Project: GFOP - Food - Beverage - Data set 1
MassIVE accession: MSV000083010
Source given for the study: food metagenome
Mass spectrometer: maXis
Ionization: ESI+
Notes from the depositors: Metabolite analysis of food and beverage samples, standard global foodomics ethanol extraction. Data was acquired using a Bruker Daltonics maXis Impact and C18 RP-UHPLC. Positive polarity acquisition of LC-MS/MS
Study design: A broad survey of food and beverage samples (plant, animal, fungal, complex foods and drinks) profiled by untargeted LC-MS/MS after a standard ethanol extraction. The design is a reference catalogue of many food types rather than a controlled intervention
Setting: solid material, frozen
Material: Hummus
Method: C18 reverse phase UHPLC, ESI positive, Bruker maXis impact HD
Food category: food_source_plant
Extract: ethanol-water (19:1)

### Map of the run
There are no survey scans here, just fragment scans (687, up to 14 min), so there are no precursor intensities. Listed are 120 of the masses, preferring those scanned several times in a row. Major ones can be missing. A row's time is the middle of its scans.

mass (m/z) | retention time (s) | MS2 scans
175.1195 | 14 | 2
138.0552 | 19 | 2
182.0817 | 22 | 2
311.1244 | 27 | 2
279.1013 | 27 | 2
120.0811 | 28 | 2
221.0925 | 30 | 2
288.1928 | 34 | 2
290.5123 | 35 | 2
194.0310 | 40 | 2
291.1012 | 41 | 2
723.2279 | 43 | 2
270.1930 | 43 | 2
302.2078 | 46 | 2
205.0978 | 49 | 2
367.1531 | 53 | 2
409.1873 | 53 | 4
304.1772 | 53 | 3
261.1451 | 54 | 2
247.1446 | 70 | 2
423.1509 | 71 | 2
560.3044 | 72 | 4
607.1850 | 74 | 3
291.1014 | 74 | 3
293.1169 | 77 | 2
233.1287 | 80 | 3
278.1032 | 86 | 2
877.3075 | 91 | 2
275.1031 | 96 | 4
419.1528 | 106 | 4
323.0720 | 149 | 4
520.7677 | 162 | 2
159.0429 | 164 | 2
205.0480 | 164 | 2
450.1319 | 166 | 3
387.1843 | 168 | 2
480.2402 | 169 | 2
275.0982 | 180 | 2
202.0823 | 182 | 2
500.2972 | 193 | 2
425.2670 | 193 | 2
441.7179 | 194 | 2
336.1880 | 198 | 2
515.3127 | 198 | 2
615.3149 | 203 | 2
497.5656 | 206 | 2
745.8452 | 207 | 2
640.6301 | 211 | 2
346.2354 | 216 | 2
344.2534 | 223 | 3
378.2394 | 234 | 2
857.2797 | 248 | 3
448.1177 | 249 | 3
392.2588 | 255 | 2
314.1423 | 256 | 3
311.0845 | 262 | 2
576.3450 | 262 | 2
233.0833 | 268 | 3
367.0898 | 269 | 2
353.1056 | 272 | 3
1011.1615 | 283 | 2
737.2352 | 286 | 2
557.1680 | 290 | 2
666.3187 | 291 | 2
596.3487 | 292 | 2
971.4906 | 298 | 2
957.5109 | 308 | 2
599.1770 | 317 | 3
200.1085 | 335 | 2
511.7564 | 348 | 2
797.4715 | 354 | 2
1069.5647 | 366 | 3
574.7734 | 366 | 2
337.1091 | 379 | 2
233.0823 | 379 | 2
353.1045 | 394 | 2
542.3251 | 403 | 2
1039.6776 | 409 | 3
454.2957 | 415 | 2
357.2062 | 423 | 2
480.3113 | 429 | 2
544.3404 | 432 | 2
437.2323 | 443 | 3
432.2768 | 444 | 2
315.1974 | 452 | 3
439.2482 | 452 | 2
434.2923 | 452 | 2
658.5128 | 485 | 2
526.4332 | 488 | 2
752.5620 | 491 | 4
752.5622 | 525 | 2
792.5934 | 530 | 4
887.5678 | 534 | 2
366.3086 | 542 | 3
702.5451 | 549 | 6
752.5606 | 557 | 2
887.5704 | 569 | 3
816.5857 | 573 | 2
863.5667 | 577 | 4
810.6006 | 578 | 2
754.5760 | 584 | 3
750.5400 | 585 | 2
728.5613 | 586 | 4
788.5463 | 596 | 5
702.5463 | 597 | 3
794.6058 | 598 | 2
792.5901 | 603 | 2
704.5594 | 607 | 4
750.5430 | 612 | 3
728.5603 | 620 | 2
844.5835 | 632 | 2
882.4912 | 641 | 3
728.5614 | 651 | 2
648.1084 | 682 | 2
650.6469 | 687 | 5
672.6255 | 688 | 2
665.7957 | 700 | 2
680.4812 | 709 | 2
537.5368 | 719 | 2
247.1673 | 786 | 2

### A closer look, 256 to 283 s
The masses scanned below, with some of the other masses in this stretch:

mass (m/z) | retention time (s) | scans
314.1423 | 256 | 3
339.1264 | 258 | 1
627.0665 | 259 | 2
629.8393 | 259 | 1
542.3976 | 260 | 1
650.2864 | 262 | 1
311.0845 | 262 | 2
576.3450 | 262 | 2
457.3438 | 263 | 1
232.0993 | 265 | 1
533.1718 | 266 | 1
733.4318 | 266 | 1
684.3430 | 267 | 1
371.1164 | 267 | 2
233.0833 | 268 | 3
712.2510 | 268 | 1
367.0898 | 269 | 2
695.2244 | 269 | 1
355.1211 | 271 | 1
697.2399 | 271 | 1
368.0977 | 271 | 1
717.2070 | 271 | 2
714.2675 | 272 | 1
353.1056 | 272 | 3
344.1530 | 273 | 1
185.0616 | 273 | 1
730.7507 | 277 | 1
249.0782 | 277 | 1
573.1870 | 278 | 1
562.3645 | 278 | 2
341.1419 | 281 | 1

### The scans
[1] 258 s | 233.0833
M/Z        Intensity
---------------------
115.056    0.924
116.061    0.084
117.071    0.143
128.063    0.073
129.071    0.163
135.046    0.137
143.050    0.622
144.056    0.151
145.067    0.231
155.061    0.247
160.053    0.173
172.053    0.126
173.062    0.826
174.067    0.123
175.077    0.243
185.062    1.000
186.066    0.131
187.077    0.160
Likely formula C13H12O4 ([M+H]+, ion C13H13O4+). Likely class: Benzodioxoles.
Peak formulas, by exact mass: m/z 115.056 C9H7+ loss of C4H6O4 | m/z 117.071 C9H9+ loss of C4H4O4 | m/z 129.071 C10H9+ loss of C3H4O4 | m/z 135.046 C8H7O2+ loss of C5H6O2 | m/z 143.050 C10H7O+ loss of C3H6O3 | m/z 173.062 C11H9O2+ loss of C2H4O2 | m/z 175.077 C11H11O2+ loss of C2H2O2 | m/z 187.077 C12H11O2+ loss of CH2O2
Ranked candidates: Samin, OC1OCC2C(c3ccc4c(c3)OCO4)OCC12 as [M+H-H2O]+, p=0.08 | O=C1CC(C=Cc2ccc3c(c2)OCO3)CO1 as [M+H]+ (in silico), p=0.04 | 5-(1,3-benzodioxol-5-yl)-3-methylpenta-2,4-dienoic acid, CC(C=Cc1ccc2c(c1)OCO2)=CC(=O)O as [M+H]+, p=0.04 | other, p=0.84

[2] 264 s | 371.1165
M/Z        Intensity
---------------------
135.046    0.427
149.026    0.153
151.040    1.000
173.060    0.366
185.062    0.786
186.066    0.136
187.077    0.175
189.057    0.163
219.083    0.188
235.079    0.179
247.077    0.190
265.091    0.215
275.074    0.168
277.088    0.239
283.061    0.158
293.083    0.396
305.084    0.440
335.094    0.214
Likely formula C20H18O7 ([M+H]+, ion C20H19O7+).
Peak formulas, by exact mass: m/z 151.040 C8H7O3+ | m/z 173.060 C11H9O2+ loss of C9H10O5 | m/z 185.062 C12H9O2+ loss of C8H10O5 | m/z 187.077 C12H11O2+ loss of C8H8O5 | m/z 189.057 C11H9O3+ loss of C9H10O4 | m/z 247.077 C17H11O2+ loss of C3H8O5 | m/z 277.088 C18H13O3+ loss of C2H6O4 | m/z 283.061 C16H11O5+ loss of C4H8O2 | m/z 293.083 C18H13O4+ loss of C2H6O3 | m/z 305.084 C19H13O4+ | m/z 335.094 C20H15O5+ loss of 2 H2O

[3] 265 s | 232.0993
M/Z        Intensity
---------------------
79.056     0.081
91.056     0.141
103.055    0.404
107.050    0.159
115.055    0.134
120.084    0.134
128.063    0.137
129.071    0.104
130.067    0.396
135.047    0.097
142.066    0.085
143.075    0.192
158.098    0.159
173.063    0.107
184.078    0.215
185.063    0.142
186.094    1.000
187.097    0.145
Likely formula C13H13NO3 ([M+H]+, ion C13H14NO3+).

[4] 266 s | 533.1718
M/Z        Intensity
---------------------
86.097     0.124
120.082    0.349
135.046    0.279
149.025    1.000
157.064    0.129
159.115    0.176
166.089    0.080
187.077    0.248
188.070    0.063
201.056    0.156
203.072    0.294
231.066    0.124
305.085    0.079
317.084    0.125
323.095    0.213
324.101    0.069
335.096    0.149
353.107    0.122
Losses from the precursor: C6H12O6 to 353.107. By mass alone: 120.082 C8H10N+, 86.097 C5H12N+.

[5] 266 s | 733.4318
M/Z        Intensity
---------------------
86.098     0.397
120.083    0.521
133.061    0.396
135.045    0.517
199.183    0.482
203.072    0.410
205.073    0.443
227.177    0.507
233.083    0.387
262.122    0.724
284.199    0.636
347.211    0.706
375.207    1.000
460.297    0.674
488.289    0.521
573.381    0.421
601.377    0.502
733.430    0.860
By mass alone: 86.098 C5H12N+.

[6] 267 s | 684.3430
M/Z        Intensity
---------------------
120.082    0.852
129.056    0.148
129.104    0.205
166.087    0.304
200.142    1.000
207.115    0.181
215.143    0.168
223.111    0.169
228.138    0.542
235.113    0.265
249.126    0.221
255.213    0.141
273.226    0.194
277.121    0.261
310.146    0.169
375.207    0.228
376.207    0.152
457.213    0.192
By mass alone: 120.082 C8H10N+.

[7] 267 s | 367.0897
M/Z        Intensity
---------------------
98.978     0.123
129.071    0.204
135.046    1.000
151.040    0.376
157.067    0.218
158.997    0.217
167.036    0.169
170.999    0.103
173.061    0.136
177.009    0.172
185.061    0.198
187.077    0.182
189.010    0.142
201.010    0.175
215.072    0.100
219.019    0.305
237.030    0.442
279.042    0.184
Likely calcium adduct ion: CaC7H23N2O12+.

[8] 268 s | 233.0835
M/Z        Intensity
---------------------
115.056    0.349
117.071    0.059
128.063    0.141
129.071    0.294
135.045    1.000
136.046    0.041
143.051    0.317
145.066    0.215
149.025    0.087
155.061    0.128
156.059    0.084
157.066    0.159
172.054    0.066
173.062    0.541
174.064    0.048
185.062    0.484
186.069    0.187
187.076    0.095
Likely formula C13H12O4 ([M+H]+, ion C13H13O4+). Likely class: Benzodioxoles.
Peak formulas, by exact mass: m/z 115.056 C9H7+ loss of C4H6O4 | m/z 117.071 C9H9+ loss of C4H4O4 | m/z 129.071 C10H9+ loss of C3H4O4 | m/z 135.045 C8H7O2+ loss of C5H6O2 | m/z 143.051 C10H7O+ loss of C3H6O3 | m/z 145.066 C10H9O+ loss of C3H4O3 | m/z 149.025 C8H5O3+ loss of C5H8O | m/z 157.066 C11H9O+ loss of C2H4O3 | m/z 185.062 C12H9O2+ loss of CH4O2 | m/z 187.076 C12H11O2+ loss of CH2O2
Ranked candidates: Samin, OC1OCC2C(c3ccc4c(c3)OCO4)OCC12 as [M+H-H2O]+, p=0.08 | O=C1CC(C=Cc2ccc3c(c2)OCO3)CO1 as [M+H]+ (in silico), p=0.04 | 5-(1,3-benzodioxol-5-yl)-3-methylpenta-2,4-dienoic acid, CC(C=Cc1ccc2c(c1)OCO2)=CC(=O)O as [M+H]+, p=0.04 | other, p=0.84

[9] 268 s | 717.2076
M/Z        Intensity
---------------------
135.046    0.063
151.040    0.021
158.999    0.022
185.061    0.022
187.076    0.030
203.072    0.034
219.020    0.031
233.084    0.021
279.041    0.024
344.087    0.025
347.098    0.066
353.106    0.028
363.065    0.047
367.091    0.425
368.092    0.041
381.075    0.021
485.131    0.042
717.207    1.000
Likely formula C32H38O17 ([M+Na]+, ion C32H38NaO17+).
Peak formulas, by exact mass: m/z 151.040 C8H7O3+ | m/z 185.061 C12H9O2+ | m/z 187.076 C12H11O2+ | m/z 203.072 C12H11O3+ | m/z 367.091 C13H19O12+ | m/z 717.207 precursor
Ranked candidates for C32H38O17 [M+Na]+: Sesaminol glucosyl-(1->2)-glucoside, OCC1OC(OC2C(Oc3cc4c(cc3C3OCC5C(c6ccc7c(c6)OCO7)OCC35)OCO4)OC(CO)C(O)C2O)C(O)C(O)C1O, p=0.12 | OCC1OC(OC2C(CO)OC(Oc3cc4c(cc3C3OCC5C(c6ccc7c(c6)OCO7)OCC35)OCO4)C(O)C2O)C(O)C(O)C1O, p=0.05 | O=C(c1ccc2c(c1)OCO2)C1COC(c2ccc3c(c2)OCO3)C1COC1OC(CO)C(OC2OC(CO)C(O)C(O)C2O)C(O)C1O, p=0.04 | Neocuscutoside C, OCC1OC(OCC2OC(Oc3cc4c(cc3C3OCC5C(c6ccc7c(c6)OCO7)OCC35)OCO4)C(O)C(O)C2O)C(O)C(O)C1O, p=0.04 | other, p=0.75

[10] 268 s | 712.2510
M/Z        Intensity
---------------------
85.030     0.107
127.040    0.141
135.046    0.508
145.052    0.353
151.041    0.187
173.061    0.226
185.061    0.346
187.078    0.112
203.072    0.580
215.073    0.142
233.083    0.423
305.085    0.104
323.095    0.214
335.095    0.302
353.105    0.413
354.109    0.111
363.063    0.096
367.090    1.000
Comes out with scan 9, and together they fit one molecule, C32H38O17, as [M+Na]+ there and [M+NH4]+ here. So this ion is probably C32H42NO17+.
Peak formulas, by exact mass: m/z 85.030 C4H5O2+ | m/z 127.040 C6H7O3+ | m/z 135.046 C8H7O2+ | m/z 151.041 C8H7O3+ | m/z 173.061 C11H9O2+ | m/z 185.061 C12H9O2+ | m/z 203.072 C12H11O3+ | m/z 215.073 C13H11O3+ | m/z 233.083 C13H13O4+ | m/z 353.105 C20H17O6+ | m/z 367.090 C13H19O12+

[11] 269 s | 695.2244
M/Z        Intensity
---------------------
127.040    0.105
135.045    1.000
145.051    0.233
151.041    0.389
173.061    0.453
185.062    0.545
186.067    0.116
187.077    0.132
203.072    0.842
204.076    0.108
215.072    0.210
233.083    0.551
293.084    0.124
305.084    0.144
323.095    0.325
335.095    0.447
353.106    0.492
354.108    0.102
Elutes with scan 9, and together they fit one molecule, C32H38O17, as [M+Na]+ there and [M+H]+ here. That would make the ion C32H39O17+.
Peak formulas, by exact mass: m/z 127.040 C6H7O3+ | m/z 135.045 C8H7O2+ | m/z 145.051 C6H9O4+ | m/z 151.041 C8H7O3+ | m/z 173.061 C11H9O2+ | m/z 185.062 C12H9O2+ | m/z 187.077 C12H11O2+ | m/z 203.072 C12H11O3+ | m/z 215.072 C13H11O3+ | m/z 233.083 C13H13O4+ | m/z 293.084 C18H13O4+ | m/z 305.084 C19H13O4+ | m/z 323.095 C19H15O5+ | m/z 335.095 C20H15O5+
Ranked candidates for C32H38O17 [M+H]+: Neocuscutoside C, OCC1OC(OCC2OC(Oc3cc4c(cc3C3OCC5C(c6ccc7c(c6)OCO7)OCC35)OCO4)C(O)C(O)C2O)C(O)C(O)C1O, p=0.20 | Sesaminol glucosyl-(1->2)-glucoside, OCC1OC(OC2C(Oc3cc4c(cc3C3OCC5C(c6ccc7c(c6)OCO7)OCC35)OCO4)OC(CO)C(O)C2O)C(O)C(O)C1O, p=0.16 | OCC1OC(OC2C(CO)OC(Oc3cc4c(cc3C3OCC5C(c6ccc7c(c6)OCO7)OCC35)OCO4)C(O)C2O)C(O)C(O)C1O, p=0.07 | OCC1OC(OC2C(O)C(CO)OC(Oc3cc4c(cc3C3OCC5C(c6ccc7c(c6)OCO7)OCC35)OCO4)C2O)C(O)C(O)C1O, p=0.04 | other, p=0.53

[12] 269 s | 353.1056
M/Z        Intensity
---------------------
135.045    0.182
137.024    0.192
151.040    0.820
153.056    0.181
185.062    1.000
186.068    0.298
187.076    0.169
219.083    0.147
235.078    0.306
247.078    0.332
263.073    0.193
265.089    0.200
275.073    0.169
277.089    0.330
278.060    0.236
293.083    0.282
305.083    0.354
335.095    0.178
Ion formula C20H17O6+; adduct and structure open.
Peak formulas, by exact mass: m/z 135.045 C8H7O2+ | m/z 137.024 C7H5O3+ | m/z 151.040 C8H7O3+ | m/z 153.056 C8H9O3+ | m/z 185.062 C12H9O2+ loss of C8H8O4 | m/z 187.076 C12H11O2+ loss of C8H6O4 | m/z 235.078 C16H11O2+ loss of C4H6O4 | m/z 247.078 C17H11O2+ loss of C3H6O4 | m/z 263.073 C17H11O3+ loss of C3H6O3 | m/z 265.089 C17H13O3+ loss of C3H4O3 | m/z 275.073 C18H11O3+ loss of C2H6O3 | m/z 277.089 C18H13O3+ loss of C2H4O3 | m/z 293.083 C18H13O4+ loss of C2H4O2 | m/z 305.083 C19H13O4+ loss of CH4O2 | m/z 335.095 C20H15O5+ loss of H2O

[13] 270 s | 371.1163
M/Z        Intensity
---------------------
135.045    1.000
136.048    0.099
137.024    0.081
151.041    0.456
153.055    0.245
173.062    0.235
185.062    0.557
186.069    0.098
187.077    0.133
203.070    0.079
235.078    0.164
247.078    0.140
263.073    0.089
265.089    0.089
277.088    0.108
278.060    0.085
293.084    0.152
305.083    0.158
Likely formula C20H18O7 ([M+H]+, ion C20H19O7+).
Peak formulas, by exact mass: m/z 135.045 C8H7O2+ | m/z 137.024 C7H5O3+ | m/z 153.055 C8H9O3+ | m/z 173.062 C11H9O2+ loss of C9H10O5 | m/z 185.062 C12H9O2+ loss of C8H10O5 | m/z 187.077 C12H11O2+ loss of C8H8O5 | m/z 203.070 C12H11O3+ loss of C8H8O4 | m/z 247.078 C17H11O2+ loss of C3H8O5 | m/z 263.073 C17H11O3+ loss of C3H8O4 | m/z 265.089 C17H13O3+ loss of C3H6O4 | m/z 277.088 C18H13O3+ loss of C2H6O4 | m/z 293.084 C18H13O4+ loss of C2H6O3 | m/z 305.083 C19H13O4+

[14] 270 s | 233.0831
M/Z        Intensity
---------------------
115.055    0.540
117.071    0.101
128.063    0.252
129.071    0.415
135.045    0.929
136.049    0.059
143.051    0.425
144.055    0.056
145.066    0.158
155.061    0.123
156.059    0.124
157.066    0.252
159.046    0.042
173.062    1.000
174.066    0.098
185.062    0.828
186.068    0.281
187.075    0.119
Likely formula C13H12O4 ([M+H]+, ion C13H13O4+).
Peak formulas, by exact mass: m/z 115.055 C9H7+ loss of C4H6O4 | m/z 117.071 C9H9+ loss of C4H4O4 | m/z 129.071 C10H9+ loss of C3H4O4 | m/z 135.045 C8H7O2+ loss of C5H6O2 | m/z 143.051 C10H7O+ loss of C3H6O3 | m/z 145.066 C10H9O+ loss of C3H4O3 | m/z 157.066 C11H9O+ loss of C2H4O3 | m/z 173.062 C11H9O2+ loss of C2H4O2 | m/z 185.062 C12H9O2+ loss of CH4O2 | m/z 187.075 C12H11O2+ loss of CH2O2
Ranked candidates: Samin, OC1OCC2C(c3ccc4c(c3)OCO4)OCC12 as [M+H-H2O]+, p=0.08 | O=C1CC(C=Cc2ccc3c(c2)OCO3)CO1 as [M+H]+ (in silico), p=0.04 | 5-(1,3-benzodioxol-5-yl)-3-methylpenta-2,4-dienoic acid, CC(C=Cc1ccc2c(c1)OCO2)=CC(=O)O as [M+H]+, p=0.04 | other, p=0.84

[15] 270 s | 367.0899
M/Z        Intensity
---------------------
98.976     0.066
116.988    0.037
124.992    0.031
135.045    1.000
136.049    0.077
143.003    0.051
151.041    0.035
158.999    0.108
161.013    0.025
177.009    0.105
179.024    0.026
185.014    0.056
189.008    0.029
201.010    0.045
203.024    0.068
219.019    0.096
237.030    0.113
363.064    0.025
Likely calcium adduct ion: CaC7H23N2O12+.

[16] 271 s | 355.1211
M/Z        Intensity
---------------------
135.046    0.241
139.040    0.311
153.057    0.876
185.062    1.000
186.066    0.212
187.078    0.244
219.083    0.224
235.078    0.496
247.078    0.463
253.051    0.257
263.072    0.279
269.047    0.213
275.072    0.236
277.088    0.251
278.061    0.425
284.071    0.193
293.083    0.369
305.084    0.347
Ion formula C20H19O6+; adduct and structure open.
Peak formulas, by exact mass: m/z 135.046 C8H7O2+ | m/z 139.040 C7H7O3+ | m/z 185.062 C12H9O2+ loss of C8H10O4 | m/z 235.078 C16H11O2+ loss of C4H8O4 | m/z 247.078 C17H11O2+ loss of C3H8O4 | m/z 253.051 C15H9O4+ loss of C5H10O2 | m/z 263.072 C17H11O3+ loss of C3H8O3 | m/z 269.047 C15H9O5+ loss of C5H10O | m/z 275.072 C18H11O3+ | m/z 277.088 C18H13O3+ loss of C2H6O3 | m/z 293.083 C18H13O4+ loss of C2H6O2 | m/z 305.084 C19H13O4+

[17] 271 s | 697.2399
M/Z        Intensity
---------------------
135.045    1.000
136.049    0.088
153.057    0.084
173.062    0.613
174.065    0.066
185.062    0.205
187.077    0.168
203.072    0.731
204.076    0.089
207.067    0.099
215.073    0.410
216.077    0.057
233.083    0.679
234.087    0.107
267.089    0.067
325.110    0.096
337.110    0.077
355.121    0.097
Ion formula C32H41O17+; adduct and structure open.
Peak formulas, by exact mass: m/z 135.045 C8H7O2+ | m/z 173.062 C11H9O2+ | m/z 185.062 C12H9O2+ | m/z 187.077 C12H11O2+ | m/z 203.072 C12H11O3+ | m/z 207.067 C11H11O4+ | m/z 215.073 C13H11O3+ | m/z 233.083 C13H13O4+ | m/z 267.089 C13H15O6+ | m/z 325.110 C19H17O5+ | m/z 337.110 C20H17O5+ | m/z 355.121 C20H19O6+

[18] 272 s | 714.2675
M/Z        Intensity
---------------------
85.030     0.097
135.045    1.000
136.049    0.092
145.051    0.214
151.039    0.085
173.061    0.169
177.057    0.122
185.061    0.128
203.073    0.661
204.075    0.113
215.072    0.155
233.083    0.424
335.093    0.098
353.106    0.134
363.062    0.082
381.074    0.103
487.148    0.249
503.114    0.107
Likely formula C32H40O17 ([M+NH4]+, ion C32H44NO17+).
Peak formulas, by exact mass: m/z 85.030 C4H5O2+ | m/z 135.045 C8H7O2+ | m/z 145.051 C6H9O4+ | m/z 151.039 C8H7O3+ | m/z 173.061 C11H9O2+ | m/z 177.057 C10H9O3+ | m/z 185.061 C12H9O2+ | m/z 203.073 C12H11O3+ | m/z 215.072 C13H11O3+ | m/z 233.083 C13H13O4+ | m/z 335.093 C20H15O5+ | m/z 487.148 C21H27O13+
Ranked candidates for C32H40O17 [M+NH4]+: Sesamolinol 4'-O-b-glucosyl (1->6)-O-b-glucoside, COc1cc(OC2OCC3C(c4ccc5c(c4)OCO5)OCC23)ccc1OC1OC(COC2OC(CO)C(O)C(O)C2O)C(O)C(O)C1O, p=0.17 | other, p=0.83

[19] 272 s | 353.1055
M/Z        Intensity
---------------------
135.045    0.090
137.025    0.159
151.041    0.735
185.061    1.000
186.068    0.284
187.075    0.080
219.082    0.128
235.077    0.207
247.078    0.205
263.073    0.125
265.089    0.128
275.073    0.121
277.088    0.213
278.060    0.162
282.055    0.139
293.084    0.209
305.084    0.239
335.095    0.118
Ion formula C20H17O6+; adduct and structure open.
Peak formulas, by exact mass: m/z 135.045 C8H7O2+ | m/z 137.025 C7H5O3+ | m/z 151.041 C8H7O3+ | m/z 185.061 C12H9O2+ loss of C8H8O4 | m/z 187.075 C12H11O2+ loss of C8H6O4 | m/z 219.082 C16H11O+ loss of C4H6O5 | m/z 235.077 C16H11O2+ loss of C4H6O4 | m/z 247.078 C17H11O2+ loss of C3H6O4 | m/z 263.073 C17H11O3+ loss of C3H6O3 | m/z 265.089 C17H13O3+ loss of C3H4O3 | m/z 275.073 C18H11O3+ loss of C2H6O3 | m/z 277.088 C18H13O3+ loss of C2H4O3 | m/z 293.084 C18H13O4+ loss of C2H4O2 | m/z 305.084 C19H13O4+ loss of CH4O2 | m/z 335.095 C20H15O5+ loss of H2O

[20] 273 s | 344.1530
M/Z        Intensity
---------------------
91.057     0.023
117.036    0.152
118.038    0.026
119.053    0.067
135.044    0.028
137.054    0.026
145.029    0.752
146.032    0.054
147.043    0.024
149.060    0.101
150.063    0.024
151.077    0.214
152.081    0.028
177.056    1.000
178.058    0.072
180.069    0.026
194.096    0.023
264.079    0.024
Ion formula C19H22NO5+; adduct and structure open.
Peak formulas, by exact mass: m/z 145.029 C9H5O2+ loss of C10H17NO3 | m/z 149.060 C9H9O2+ loss of C10H13NO3 | m/z 151.077 C9H11O2+ loss of C10H11NO3 | m/z 177.056 C10H9O3+ loss of C9H13NO2

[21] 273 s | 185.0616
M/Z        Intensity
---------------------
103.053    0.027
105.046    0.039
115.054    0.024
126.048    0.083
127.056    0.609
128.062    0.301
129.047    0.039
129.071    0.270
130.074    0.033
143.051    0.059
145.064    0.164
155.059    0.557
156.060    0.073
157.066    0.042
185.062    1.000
Ion formula C12H9O2+; adduct and structure open.
Peak formulas, by exact mass: m/z 103.053 C8H7+ loss of C4H2O2 | m/z 127.056 C10H7+ loss of C2H2O2 | m/z 129.071 C10H9+ loss of C2O2 | m/z 185.062 precursor
Ranked candidates for C12H10O3 [M+H-H2O]+: 2-Naphthoxyacetic acid, O=C(O)COc1ccc2ccccc2c1, p=0.40 | other, p=0.60

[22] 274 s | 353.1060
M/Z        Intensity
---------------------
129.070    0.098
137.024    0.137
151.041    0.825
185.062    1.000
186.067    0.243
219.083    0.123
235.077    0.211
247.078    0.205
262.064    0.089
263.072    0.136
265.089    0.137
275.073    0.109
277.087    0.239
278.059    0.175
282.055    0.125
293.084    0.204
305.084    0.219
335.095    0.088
Ion formula C20H17O6+; adduct and structure open.
Peak formulas, by exact mass: m/z 129.070 C10H9+ | m/z 137.024 C7H5O3+ | m/z 185.062 C12H9O2+ loss of C8H8O4 | m/z 219.083 C16H11O+ loss of C4H6O5 | m/z 235.077 C16H11O2+ loss of C4H6O4 | m/z 247.078 C17H11O2+ loss of C3H6O4 | m/z 263.072 C17H11O3+ loss of C3H6O3 | m/z 265.089 C17H13O3+ loss of C3H4O3 | m/z 275.073 C18H11O3+ loss of C2H6O3 | m/z 277.087 C18H13O3+ loss of C2H4O3 | m/z 293.084 C18H13O4+ loss of C2H4O2 | m/z 305.084 C19H13O4+ loss of CH4O2

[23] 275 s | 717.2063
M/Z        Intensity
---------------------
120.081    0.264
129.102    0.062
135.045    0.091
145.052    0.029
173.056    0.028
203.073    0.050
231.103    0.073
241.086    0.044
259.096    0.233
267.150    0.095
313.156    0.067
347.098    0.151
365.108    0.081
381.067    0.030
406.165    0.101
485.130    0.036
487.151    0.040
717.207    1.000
By mass alone: 120.081 C8H10N+.

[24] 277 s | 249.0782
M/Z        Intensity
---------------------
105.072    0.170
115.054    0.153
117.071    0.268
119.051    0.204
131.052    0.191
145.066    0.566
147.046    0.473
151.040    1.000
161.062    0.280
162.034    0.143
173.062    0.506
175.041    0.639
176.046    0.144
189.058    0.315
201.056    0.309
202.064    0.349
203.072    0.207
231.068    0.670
Losses from the precursor: H2O to 231.068, CH2O2 to 203.072, C2H4O2 to 189.058. By mass alone: 117.071 C9H9+. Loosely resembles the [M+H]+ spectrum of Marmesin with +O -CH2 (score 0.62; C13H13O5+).

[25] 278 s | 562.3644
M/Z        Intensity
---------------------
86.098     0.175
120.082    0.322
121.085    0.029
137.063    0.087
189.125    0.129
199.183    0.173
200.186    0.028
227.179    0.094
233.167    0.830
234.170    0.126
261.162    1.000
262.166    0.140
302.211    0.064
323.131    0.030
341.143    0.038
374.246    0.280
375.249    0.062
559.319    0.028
Likely formula C29H47N5O6 ([M+H]+, ion C29H48N5O6+).
Peak formulas, by exact mass: m/z 86.098 C5H12N+ | m/z 120.082 C8H10N+ | m/z 189.125 C8H17N2O3+ | m/z 199.183 C11H23N2O+ | m/z 227.179 C17H23+ | m/z 233.167 C14H21N2O+ | m/z 261.162 C15H21N2O2+

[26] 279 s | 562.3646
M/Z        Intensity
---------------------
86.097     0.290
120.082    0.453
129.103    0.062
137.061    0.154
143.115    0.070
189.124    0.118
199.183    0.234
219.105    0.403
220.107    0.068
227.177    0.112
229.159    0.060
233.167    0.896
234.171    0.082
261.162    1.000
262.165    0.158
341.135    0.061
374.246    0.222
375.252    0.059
Likely formula C29H47N5O6 ([M+H]+, ion C29H48N5O6+). A better scan would help confirm this.
Peak formulas, by exact mass: m/z 86.097 C5H12N+ | m/z 120.082 C8H10N+ | m/z 129.103 C6H13N2O+ | m/z 137.061 C8H9O2+ | m/z 189.124 C8H17N2O3+ | m/z 227.177 C12H23N2O2+ | m/z 229.159 C16H21O+ | m/z 233.167 C14H21N2O+ | m/z 261.162 C15H21N2O2+

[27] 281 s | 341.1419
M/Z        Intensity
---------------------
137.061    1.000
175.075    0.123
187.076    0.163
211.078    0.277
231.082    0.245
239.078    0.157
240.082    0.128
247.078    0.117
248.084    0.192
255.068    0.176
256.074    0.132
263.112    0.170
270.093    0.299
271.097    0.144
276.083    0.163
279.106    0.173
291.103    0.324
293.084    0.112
Likely pinoresinol, COc1cc(C2OCC3C(c4ccc(O)c(OC)c4)OCC23)ccc1O or a close isomer (C20H22O6, [M+H-H2O]+).
Peak formulas, by exact mass: m/z 137.061 C8H9O2+ | m/z 175.075 C11H11O2+ loss of C9H10O3 | m/z 187.076 C12H11O2+ loss of C8H10O3 | m/z 211.078 C14H11O2+ loss of C6H10O3 | m/z 231.082 C17H11O+ | m/z 255.068 C15H11O4+ loss of C5H10O | m/z 291.103 C19H15O3+
Ranked candidates for C20H22O6 [M+H-H2O]+: pinoresinol, COc1cc(C2OCC3C(c4ccc(O)c(OC)c4)OCC23)ccc1O, p=0.38 | COc1ccc(C2OCC3C(c4ccc(OC)c(O)c4)OCC23)cc1O, p=0.07 | COc1cc(C2c3cc(O)c(OC)cc3CC3C(O)OCC23)ccc1O, p=0.04 | other, p=0.51

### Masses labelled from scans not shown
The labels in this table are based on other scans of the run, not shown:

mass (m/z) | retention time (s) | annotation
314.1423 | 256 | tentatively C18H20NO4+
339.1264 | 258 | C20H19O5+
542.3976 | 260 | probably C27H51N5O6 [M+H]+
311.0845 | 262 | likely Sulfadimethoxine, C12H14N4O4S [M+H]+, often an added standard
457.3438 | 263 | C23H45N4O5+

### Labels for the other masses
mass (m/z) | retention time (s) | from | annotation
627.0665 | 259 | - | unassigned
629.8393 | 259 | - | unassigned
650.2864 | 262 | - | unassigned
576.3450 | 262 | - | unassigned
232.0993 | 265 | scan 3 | probably C13H13NO3 [M+H]+
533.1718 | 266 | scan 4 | unassigned
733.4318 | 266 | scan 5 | unassigned
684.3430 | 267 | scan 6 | unassigned
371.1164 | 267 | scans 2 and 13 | probably C20H18O7 [M+H]+
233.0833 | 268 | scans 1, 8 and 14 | probably C13H12O4 [M+H]+
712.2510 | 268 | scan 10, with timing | probably [M+NH4]+ of the molecule that gives 695.2244 (C32H38O17)
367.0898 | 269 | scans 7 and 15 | probably a calcium adduct ion
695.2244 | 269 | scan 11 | probably C32H38O17 [M+H]+
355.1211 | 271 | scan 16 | C20H19O6+
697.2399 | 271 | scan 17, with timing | probably [M+H]+ of the molecule that gives 714.2675 (C32H40O17)
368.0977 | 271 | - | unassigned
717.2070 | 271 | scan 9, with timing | probably [M+Na]+ of the molecule that gives 695.2244 (C32H38O17)
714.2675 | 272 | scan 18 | probably C32H40O17 [M+NH4]+
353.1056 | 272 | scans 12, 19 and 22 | C20H17O6+
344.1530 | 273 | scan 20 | C19H22NO5+
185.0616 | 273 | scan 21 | C12H9O2+
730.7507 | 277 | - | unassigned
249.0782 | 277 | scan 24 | unassigned
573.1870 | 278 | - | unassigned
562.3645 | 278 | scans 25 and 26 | probably C29H47N5O6 [M+H]+
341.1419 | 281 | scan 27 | likely pinoresinol or an isomer, C20H22O6 [M+H-H2O]+

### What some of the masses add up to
- At 269 s, 3 masses probably come from one molecule, C32H38O17: 695.2244 [M+H]+, 717.2070 [M+Na]+ and 712.2510 [M+NH4]+.
- At 272 s, 2 masses probably come from one molecule, C32H40O17: 714.2675 [M+NH4]+ and 697.2399 [M+H]+.